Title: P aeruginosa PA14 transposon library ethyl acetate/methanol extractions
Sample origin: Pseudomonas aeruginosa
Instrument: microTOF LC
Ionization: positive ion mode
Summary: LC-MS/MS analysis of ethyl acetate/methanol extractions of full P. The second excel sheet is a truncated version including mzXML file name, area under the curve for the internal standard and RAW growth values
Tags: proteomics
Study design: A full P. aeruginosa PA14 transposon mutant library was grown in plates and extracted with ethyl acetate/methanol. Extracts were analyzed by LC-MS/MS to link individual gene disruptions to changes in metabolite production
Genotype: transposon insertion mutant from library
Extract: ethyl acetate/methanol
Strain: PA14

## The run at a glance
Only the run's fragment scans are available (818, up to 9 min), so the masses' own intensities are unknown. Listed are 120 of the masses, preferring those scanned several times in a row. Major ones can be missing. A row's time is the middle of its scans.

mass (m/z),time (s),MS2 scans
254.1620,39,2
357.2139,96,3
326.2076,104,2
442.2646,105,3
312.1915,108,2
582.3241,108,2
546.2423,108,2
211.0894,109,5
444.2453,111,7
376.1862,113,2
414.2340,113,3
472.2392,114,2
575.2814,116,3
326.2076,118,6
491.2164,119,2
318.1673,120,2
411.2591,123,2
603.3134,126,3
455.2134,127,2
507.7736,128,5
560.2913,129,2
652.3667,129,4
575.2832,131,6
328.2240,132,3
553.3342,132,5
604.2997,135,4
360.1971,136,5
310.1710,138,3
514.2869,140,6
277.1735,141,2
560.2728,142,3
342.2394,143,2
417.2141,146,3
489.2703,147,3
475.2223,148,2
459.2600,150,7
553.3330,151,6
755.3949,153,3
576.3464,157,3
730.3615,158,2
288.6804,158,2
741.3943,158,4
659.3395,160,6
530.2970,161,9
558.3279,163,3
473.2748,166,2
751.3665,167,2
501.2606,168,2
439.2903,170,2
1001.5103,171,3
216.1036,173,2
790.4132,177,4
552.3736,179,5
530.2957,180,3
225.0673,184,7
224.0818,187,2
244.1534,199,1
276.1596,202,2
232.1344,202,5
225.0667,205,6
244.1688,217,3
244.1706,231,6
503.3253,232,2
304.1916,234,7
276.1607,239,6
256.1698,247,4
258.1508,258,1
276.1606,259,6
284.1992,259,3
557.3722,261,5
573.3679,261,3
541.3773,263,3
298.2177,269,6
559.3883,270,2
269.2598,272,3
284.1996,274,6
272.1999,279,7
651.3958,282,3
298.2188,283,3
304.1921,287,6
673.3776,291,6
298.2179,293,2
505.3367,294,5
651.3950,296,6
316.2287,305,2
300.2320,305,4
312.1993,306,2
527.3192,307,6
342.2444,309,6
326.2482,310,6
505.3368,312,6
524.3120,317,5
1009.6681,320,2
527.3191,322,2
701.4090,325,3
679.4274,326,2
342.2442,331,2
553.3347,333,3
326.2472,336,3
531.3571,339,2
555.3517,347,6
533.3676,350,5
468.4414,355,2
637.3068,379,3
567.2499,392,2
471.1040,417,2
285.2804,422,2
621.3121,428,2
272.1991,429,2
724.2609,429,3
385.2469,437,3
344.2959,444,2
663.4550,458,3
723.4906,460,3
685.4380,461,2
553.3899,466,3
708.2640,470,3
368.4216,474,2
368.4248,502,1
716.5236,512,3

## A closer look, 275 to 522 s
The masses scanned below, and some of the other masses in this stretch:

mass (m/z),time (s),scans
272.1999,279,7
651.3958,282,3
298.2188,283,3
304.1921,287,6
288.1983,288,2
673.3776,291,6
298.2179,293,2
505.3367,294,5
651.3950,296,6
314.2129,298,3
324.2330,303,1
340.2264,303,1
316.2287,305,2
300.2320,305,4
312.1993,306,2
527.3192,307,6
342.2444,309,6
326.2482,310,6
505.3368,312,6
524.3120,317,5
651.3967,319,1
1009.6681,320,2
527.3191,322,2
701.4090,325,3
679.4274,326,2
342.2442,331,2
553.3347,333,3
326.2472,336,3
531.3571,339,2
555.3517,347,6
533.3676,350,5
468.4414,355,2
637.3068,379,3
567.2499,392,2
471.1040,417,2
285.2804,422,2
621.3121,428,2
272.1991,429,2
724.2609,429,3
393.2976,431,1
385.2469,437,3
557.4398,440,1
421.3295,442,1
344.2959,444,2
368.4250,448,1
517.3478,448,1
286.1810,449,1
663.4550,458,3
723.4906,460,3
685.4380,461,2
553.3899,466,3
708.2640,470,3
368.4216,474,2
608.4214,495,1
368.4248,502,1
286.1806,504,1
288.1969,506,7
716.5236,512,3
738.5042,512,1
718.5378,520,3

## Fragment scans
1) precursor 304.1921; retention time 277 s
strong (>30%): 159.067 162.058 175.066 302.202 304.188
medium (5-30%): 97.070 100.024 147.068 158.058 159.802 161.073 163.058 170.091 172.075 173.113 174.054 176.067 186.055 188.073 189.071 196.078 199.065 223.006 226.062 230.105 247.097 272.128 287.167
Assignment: Best ion formula, uncertain: C18H26NO3+. A better scan would help confirm this. Some main peaks are unassigned, so the spectrum may be mixed.

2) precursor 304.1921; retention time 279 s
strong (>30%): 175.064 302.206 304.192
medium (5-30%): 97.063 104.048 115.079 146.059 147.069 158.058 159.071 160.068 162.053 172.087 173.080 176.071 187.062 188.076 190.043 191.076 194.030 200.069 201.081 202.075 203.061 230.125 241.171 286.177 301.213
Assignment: Best ion formula, uncertain: C18H26NO3+.

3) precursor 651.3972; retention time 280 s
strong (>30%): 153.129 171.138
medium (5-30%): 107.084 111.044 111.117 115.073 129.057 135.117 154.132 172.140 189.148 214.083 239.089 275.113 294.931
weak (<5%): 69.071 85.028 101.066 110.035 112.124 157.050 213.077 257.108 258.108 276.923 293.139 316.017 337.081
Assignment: Tentatively Rha-Rha-C10-C10, CCCCCCCC(CC(=O)O)OC(=O)CC(CCCCCCC)OC1OC(C)C(O)C(O)C1OC1OC(C)C(O)C(O)C1O or a related isomer (C32H58O13, [M+H]+). Likely class: Fatty Acyls.
Fragment ions: 293.139 C16H21O5+ | 275.113 C12H19O7+ | 239.089 C12H15O5+ | 189.148 C10H21O3+ | 171.138 C10H19O2+ | 153.129 C10H17O+ | 135.117 C10H15+ | 111.117 C8H15+ | 111.044 C6H7O2+ | 107.084 C8H11+ | 85.028 C4H5O2+

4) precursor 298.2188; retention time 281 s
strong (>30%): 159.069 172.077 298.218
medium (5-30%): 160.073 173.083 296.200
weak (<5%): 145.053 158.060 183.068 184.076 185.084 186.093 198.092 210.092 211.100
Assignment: Tentatively CCCCCCCCC=CCc1cc(=O)c2ccccc2[nH]1 or a related isomer (C20H27NO, [M+H]+). Likely class: Quinolines and derivatives.
Fragment ions: 298.218 C20H28NO+ (precursor) | 198.092 C13H12NO+ (loss of C7H16) | 186.093 C12H12NO+ (loss of C8H16) | 184.076 C12H10NO+ (loss of C8H18) | 172.077 C11H10NO+ (loss of C9H18) | 158.060 C10H8NO+ (loss of C10H20)

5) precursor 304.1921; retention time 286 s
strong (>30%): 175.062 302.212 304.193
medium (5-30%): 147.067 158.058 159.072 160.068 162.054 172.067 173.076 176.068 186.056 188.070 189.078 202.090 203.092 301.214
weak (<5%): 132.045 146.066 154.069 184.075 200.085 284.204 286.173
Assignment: The ion is C18H26NO3+. Likely class: Quinolines and derivatives.
Fragment ions: 304.193 C18H26NO3+ (precursor) | 188.070 C11H10NO2+ (loss of C7H16O) | 162.054 C9H8NO2+ (loss of C9H18O) | 132.045 C8H6NO+ (loss of C10H20O2)

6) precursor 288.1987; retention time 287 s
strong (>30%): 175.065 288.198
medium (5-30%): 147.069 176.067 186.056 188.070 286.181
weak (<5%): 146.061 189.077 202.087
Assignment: The ion is C18H26NO2+. Likely class: Quinolines and derivatives.
Fragment ions: 288.198 C18H26NO2+ (precursor) | 188.070 C11H10NO2+ (loss of C7H16) | 146.061 C9H8NO+ (loss of C9H18O)

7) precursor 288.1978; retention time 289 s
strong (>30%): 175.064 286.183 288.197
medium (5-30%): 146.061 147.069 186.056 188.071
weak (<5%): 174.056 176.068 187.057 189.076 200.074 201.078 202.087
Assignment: Reads as calcium adduct ion (CaC17H30N+).

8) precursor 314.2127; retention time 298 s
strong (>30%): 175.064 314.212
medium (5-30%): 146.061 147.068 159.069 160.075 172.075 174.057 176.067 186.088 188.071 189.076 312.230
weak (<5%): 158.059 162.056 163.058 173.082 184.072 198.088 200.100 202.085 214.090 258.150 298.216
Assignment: Likely formula C20H27NO2 ([M+H]+, ion C20H28NO2+). Likely class: Quinolines and derivatives.
Fragment ions: 314.212 C20H28NO2+ (precursor) | 202.085 C12H12NO2+ (loss of C8H16) | 188.071 C11H10NO2+ (loss of C9H18) | 172.075 C11H10NO+ (loss of C9H18O) | 162.056 C9H8NO2+ (loss of C11H20) | 158.059 C10H8NO+ (loss of C10H20O) | 146.061 C9H8NO+ (loss of C11H20O)
Candidates for C20H27NO2 [M+H]+, with the chance of each: 1-hydroxy-2-[(Z)-undec-4-enyl]quinolin-4-one, CCCCCCC=CCCCc1cc(=O)c2ccccc2n1O 27% | 1-methoxy-3-methyl-2-[(E)-non-2-enyl]quinolin-4-one, CCCCCCC=CCc1c(C)c(=O)c2ccccc2n1OC 4% | none of these 69%

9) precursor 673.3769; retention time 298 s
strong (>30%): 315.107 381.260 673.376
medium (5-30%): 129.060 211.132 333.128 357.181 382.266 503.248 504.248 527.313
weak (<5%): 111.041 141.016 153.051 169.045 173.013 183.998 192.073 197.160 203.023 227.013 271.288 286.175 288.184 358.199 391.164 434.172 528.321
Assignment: Tentatively Rha-Rha-C10-C10, CCCCCCCC(CC(=O)O)OC(=O)CC(CCCCCCC)OC1OC(C)C(O)C(O)C1OC1OC(C)C(O)C(O)C1O or a related isomer (C32H58O13, [M+Na]+). Likely class: Fatty Acyls.
Fragment ions: 673.376 C32H58NaO13+ (precursor) | 527.313 C26H48NaO9+ (loss of C6H10O4) | 391.164 C17H27O10+ | 169.045 C6H10NaO4+ | 153.051 C6H10NaO3+ | 141.016 C4H6NaO4+ | 111.041 C4H8NaO2+

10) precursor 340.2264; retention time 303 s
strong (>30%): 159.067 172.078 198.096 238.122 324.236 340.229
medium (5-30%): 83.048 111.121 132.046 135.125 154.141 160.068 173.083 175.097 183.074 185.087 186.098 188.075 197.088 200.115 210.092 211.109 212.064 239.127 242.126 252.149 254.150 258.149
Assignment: Best ion formula, uncertain: C22H30NO2+. A better scan would help confirm this. Some main peaks are unassigned, so the spectrum may be mixed.

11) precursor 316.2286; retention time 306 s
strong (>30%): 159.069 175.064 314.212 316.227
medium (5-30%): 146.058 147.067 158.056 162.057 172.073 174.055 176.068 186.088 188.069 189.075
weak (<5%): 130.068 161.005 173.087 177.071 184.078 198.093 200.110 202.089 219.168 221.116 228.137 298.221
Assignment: Likely formula C20H29NO2 ([M+H]+, ion C20H30NO2+). Likely class: Quinolines and derivatives.
Fragment ions: 316.227 C20H30NO2+ (precursor) | 228.137 C15H18NO+ (loss of C5H12O) | 188.069 C11H10NO2+ (loss of C9H20) | 174.055 C10H8NO2+ (loss of C10H22) | 162.057 C9H8NO2+ (loss of C11H22)
Candidates for C20H29NO2 [M+H]+, with the chance of each: 1-hydroxy-2-undecylquinolin-4-one, CCCCCCCCCCCc1cc(=O)c2ccccc2n1O 46% | 3-hydroxy-2-undecyl-1H-quinolin-4-one, CCCCCCCCCCCc1[nH]c2ccccc2c(=O)c1O 6% | 2-decyl-1-hydroxy-3-methylquinolin-4-one, CCCCCCCCCCc1c(C)c(=O)c2ccccc2n1O 4% | none of these 44%

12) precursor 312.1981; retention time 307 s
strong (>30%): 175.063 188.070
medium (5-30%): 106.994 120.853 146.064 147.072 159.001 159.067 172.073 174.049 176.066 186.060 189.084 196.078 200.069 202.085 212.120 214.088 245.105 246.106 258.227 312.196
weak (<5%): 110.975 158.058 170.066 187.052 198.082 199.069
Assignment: Best ion formula, uncertain: C20H26NO2+.
Fragment ions: 312.196 C20H26NO2+ (precursor) | 214.088 C13H12NO2+ (loss of C7H14) | 202.085 C12H12NO2+ (loss of C8H14) | 200.069 C12H10NO2+ (loss of C8H16) | 196.078 C13H10NO+ (loss of C7H16O) | 188.070 C11H10NO2+ (loss of C9H16) | 158.058 C10H8NO+ (loss of C10H18O)

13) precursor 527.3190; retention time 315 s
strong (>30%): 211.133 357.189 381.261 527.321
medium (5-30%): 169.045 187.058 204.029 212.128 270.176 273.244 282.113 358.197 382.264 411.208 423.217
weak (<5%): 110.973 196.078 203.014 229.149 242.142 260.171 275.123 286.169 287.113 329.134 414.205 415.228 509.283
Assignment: [M+Na]+ of C26H48O9; probably Rha-C10-C10, CCCCCCCC(CC(=O)O)OC(=O)CC(CCCCCCC)OC1OC(C)C(O)C(O)C1O or a near isomer. Likely class: Fatty Acyls.
Fragment ions: 527.321 C26H48NaO9+ (precursor) | 381.261 C20H38NaO5+ (loss of C6H10O4) | 273.244 C16H33O3+ | 169.045 C6H10NaO4+

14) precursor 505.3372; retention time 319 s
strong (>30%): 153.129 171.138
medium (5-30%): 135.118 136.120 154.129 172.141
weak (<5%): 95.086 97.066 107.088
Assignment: Comes out with scan 13, and the two masses fit one molecule, C26H48O9, as [M+Na]+ there and [M+H]+ here. [M+H]+ of C26H48O9; probably Rha-C10-C10, CCCCCCCC(CC(=O)O)OC(=O)CC(CCCCCCC)OC1OC(C)C(O)C(O)C1O or a near isomer. Likely class: Fatty Acyls.
Fragment ions: 171.138 C10H19O2+ | 153.129 C10H17O+ | 135.118 C10H15+

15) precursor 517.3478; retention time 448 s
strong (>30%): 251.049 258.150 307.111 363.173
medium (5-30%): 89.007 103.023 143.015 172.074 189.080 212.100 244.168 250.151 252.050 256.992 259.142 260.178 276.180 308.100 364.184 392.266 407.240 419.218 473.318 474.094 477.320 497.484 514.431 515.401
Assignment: Best ion formula, uncertain: C31H50O4P+. A better scan would help confirm this.

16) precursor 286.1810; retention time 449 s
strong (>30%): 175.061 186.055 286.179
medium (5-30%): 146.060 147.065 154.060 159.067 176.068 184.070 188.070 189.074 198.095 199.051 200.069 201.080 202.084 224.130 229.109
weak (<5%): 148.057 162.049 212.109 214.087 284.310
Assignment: Reads as calcium adduct ion (CaC15H29NNa+).

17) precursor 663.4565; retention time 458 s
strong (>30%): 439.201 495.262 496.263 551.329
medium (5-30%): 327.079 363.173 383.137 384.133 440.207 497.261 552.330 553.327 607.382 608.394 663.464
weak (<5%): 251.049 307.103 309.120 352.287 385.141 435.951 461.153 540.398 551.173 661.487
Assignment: [M+H]+ of C42H63O4P, probably Tris(2,4-di-tert-butylphenyl)phosphate, CC(C)(C)c1ccc(OP(=O)(Oc2ccc(C(C)(C)C)cc2C(C)(C)C)Oc2ccc(C(C)(C)C)cc2C(C)(C)C)c(C(C)(C)C)c1. Likely class: Organic phosphoric acids and derivatives.
Fragment ions: 551.329 C34H48O4P+ (loss of C8H16) | 495.262 C30H40O4P+ (loss of C12H24) | 439.201 C26H32O4P+ | 383.137 C22H24O4P+
Candidates for C42H63O4P [M+H]+, with the chance of each: Tris(2,4-di-tert-butylphenyl)phosphate, CC(C)(C)c1ccc(OP(=O)(Oc2ccc(C(C)(C)C)cc2C(C)(C)C)Oc2ccc(C(C)(C)C)cc2C(C)(C)C)c(C(C)(C)C)c1 83% | none of these 17%

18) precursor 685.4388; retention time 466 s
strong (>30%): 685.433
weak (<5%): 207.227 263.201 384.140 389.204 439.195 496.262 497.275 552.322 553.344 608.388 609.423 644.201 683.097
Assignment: Comes out with scan 17, and the two masses fit one molecule, C42H63O4P, as [M+H]+ there and [M+Na]+ here. So this ion is probably C42H63NaO4P+.

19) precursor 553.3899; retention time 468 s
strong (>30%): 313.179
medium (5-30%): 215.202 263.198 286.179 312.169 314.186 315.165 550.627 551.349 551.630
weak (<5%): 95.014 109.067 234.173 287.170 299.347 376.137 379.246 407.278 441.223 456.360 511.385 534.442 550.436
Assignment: Best ion formula, uncertain: C30H58NaO5S+. A better scan would help confirm this.
Fragment ions: 379.246 C20H36NaO5+ (loss of C10H22S) | 315.165 C16H27O4S+ | 313.179 C15H30NaO3S+ | 215.202 C13H27O2+ | 95.014 C5H3O2+
Candidates for C30H58O5S [M+Na]+, with the chance of each: Didodecyl 3,3'-sulphinylbispropionate, CCCCCCCCCCCCOC(=O)CC[S+]([O-])CCC(=O)OCCCCCCCCCCCC 24% | none of these 76%

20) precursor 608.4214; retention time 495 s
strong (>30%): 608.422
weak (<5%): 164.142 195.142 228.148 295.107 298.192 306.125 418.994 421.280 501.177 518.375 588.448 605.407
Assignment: Likely formula C36H60NO3P ([M+Na]+, ion C36H60NNaO3P+). Likely class: Benzene and substituted derivatives. Another ion of the same compound would help confirm this.
Fragment ions: 608.422 C36H60NNaO3P+ (precursor) | 421.280 C23H43NaO3P+ (loss of C13H17N)

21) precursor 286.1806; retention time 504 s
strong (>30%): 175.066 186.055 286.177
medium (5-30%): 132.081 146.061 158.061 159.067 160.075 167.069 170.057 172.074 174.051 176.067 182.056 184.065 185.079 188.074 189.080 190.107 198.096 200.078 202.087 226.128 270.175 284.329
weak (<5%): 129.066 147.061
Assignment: Likely formula C18H23NO2 ([M+H]+, ion C18H24NO2+).

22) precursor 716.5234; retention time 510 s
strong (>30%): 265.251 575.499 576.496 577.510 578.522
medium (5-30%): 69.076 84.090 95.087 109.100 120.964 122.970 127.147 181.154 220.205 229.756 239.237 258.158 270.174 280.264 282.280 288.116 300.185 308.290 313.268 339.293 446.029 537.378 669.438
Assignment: Likely the lipid PE 34:2 (C39H74NO8P, [M+H]+).
Fragment ions: 282.280 C18H36NO+ | 280.264 C18H34NO+ | 265.251 C18H33O+ | 239.237 C16H31O+ | 220.205 C15H26N+ | 127.147 C9H19+ | 109.100 C8H13+ | 95.087 C7H11+

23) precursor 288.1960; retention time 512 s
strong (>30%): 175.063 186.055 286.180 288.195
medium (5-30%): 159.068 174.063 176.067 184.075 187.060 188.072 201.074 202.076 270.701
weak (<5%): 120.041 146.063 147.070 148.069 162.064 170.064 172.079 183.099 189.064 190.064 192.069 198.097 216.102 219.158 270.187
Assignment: The ion is C18H26NO2+.

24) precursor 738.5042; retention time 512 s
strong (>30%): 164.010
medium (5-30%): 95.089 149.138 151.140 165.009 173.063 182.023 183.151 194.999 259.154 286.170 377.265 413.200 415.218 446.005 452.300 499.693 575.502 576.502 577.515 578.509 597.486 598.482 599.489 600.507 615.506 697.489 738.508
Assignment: Appears at about the same time as scan 22, and the two masses fit one molecule, C39H74NO8P, as [M+H]+ there and [M+Na]+ here. That would make the ion C39H74NNaO8P+.

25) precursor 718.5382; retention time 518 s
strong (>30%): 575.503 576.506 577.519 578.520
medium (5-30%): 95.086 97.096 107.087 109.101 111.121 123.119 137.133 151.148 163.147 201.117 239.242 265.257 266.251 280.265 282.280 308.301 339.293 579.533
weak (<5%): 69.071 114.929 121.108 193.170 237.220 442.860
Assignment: Likely the lipid PE 34:1 (C39H76NO8P, [M+H]+).
Fragment ions: 579.533 C37H71O4+ (loss of C2H6NO4P) | 577.519 C37H69O4+ (loss of C2H8NO4P) | 575.503 C37H67O4+ | 282.280 C18H36NO+ | 280.265 C18H34NO+ | 237.220 C16H29O+ | 163.147 C12H19+ | 151.148 C11H19+ | 137.133 C10H17+ | 109.101 C8H13+ | 107.087 C8H11+ | 95.086 C7H11+ | 69.071 C5H9+

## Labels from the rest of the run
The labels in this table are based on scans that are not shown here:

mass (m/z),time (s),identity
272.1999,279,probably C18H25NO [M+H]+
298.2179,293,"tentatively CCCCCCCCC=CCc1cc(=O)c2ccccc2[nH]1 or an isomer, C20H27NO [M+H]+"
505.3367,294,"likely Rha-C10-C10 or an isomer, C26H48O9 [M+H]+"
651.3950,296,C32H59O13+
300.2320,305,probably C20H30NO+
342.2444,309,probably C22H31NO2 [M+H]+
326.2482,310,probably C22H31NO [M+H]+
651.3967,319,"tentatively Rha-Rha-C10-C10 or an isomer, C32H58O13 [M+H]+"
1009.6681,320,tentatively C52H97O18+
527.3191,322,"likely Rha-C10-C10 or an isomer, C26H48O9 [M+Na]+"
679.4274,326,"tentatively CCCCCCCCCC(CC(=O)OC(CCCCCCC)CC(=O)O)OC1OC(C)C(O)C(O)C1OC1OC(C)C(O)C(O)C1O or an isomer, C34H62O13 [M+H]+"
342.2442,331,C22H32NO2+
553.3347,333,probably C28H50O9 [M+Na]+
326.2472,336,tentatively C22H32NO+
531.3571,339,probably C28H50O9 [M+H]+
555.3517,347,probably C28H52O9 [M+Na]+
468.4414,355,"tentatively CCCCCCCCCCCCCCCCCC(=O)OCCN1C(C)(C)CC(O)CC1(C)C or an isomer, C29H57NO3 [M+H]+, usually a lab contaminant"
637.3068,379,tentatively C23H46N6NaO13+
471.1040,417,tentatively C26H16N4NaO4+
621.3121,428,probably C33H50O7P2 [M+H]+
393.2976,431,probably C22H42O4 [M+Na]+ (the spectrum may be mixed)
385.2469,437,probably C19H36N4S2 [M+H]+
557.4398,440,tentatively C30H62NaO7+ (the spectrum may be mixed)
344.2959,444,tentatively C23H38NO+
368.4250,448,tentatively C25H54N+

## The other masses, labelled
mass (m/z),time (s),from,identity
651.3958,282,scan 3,"tentatively Rha-Rha-C10-C10 or an isomer, C32H58O13 [M+H]+"
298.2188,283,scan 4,"tentatively CCCCCCCCC=CCc1cc(=O)c2ccccc2[nH]1 or an isomer, C20H27NO [M+H]+"
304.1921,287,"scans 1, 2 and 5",tentatively C18H26NO3+ (the spectrum may be mixed)
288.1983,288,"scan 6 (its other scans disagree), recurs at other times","C18H26NO2+ (perhaps background, or a peak's tail)"
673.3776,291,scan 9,"tentatively Rha-Rha-C10-C10 or an isomer, C32H58O13 [M+Na]+"
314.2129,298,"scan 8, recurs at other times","probably C20H27NO2 [M+H]+ (perhaps background, or a peak's tail)"
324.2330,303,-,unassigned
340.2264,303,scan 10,tentatively C22H30NO2+ (the spectrum may be mixed)
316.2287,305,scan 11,probably C20H29NO2 [M+H]+
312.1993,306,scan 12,tentatively C20H26NO2+
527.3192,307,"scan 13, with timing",probably [M+Na]+ of the molecule that gives 505.3368 (likely Rha-C10-C10 or an isomer)
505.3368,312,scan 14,"likely Rha-C10-C10 or an isomer, C26H48O9 [M+H]+"
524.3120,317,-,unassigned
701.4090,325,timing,probably [M+Na]+ of the molecule that gives 679.4274 (C34H62O13)
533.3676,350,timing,probably [M+H]+ of the molecule that gives 555.3517 (C28H52O9)
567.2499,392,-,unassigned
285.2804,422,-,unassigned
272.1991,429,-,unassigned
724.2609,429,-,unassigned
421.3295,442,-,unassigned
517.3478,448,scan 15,tentatively C31H50O4P+
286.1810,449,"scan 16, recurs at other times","probably a calcium adduct ion (perhaps background, or a peak's tail)"
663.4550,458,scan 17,"likely Tris(2,4-di-tert-butylphenyl)phosphate, C42H63O4P [M+H]+, usually a lab contaminant"
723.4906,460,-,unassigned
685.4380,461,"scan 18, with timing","probably [M+Na]+ of the molecule that gives 663.4550 (likely Tris(2,4-di-tert-butylphenyl)phosphate), usually a lab contaminant"
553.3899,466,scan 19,tentatively C30H58NaO5S+
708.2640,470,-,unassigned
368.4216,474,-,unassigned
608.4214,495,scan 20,probably C36H60NO3P [M+Na]+
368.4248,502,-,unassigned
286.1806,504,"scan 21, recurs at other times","probably C18H23NO2 [M+H]+ (perhaps background, or a peak's tail)"
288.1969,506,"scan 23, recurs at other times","probably C18H26NO2+ (perhaps background, or a peak's tail)"
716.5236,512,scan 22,"likely PE 34:2, C39H74NO8P [M+H]+"
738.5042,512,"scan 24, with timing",probably [M+Na]+ of the molecule that gives 716.5236 (likely PE 34:2)
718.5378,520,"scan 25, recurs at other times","likely PE 34:1, C39H76NO8P [M+H]+ (perhaps background, or a peak's tail)"

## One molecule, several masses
- At 312 s, 2 masses probably come from one molecule, likely Rha-C10-C10 or an isomer (C26H48O9): 505.3368 [M+H]+ and 527.3192 [M+Na]+.
- At 326 s, 2 masses probably come from one molecule, tentatively CCCCCCCCCC(CC(=O)OC(CCCCCCC)CC(=O)O)OC1OC(C)C(O)C(O)C1OC1OC(C)C(O)C(O)C1O or an isomer (C34H62O13): 679.4274 [M+H]+ and 701.4090 [M+Na]+.
- At 347 s, 2 masses probably come from one molecule, C28H52O9: 555.3517 [M+Na]+ and 533.3676 [M+H]+.
- At 458 s, 2 masses probably come from one molecule, likely Tris(2,4-di-tert-butylphenyl)phosphate (C42H63O4P), usually a lab contaminant: 663.4550 [M+H]+ and 685.4380 [M+Na]+.
- At 512 s, 2 masses probably come from one molecule, likely PE 34:2 (C39H74NO8P): 716.5236 [M+H]+ and 738.5042 [M+Na]+.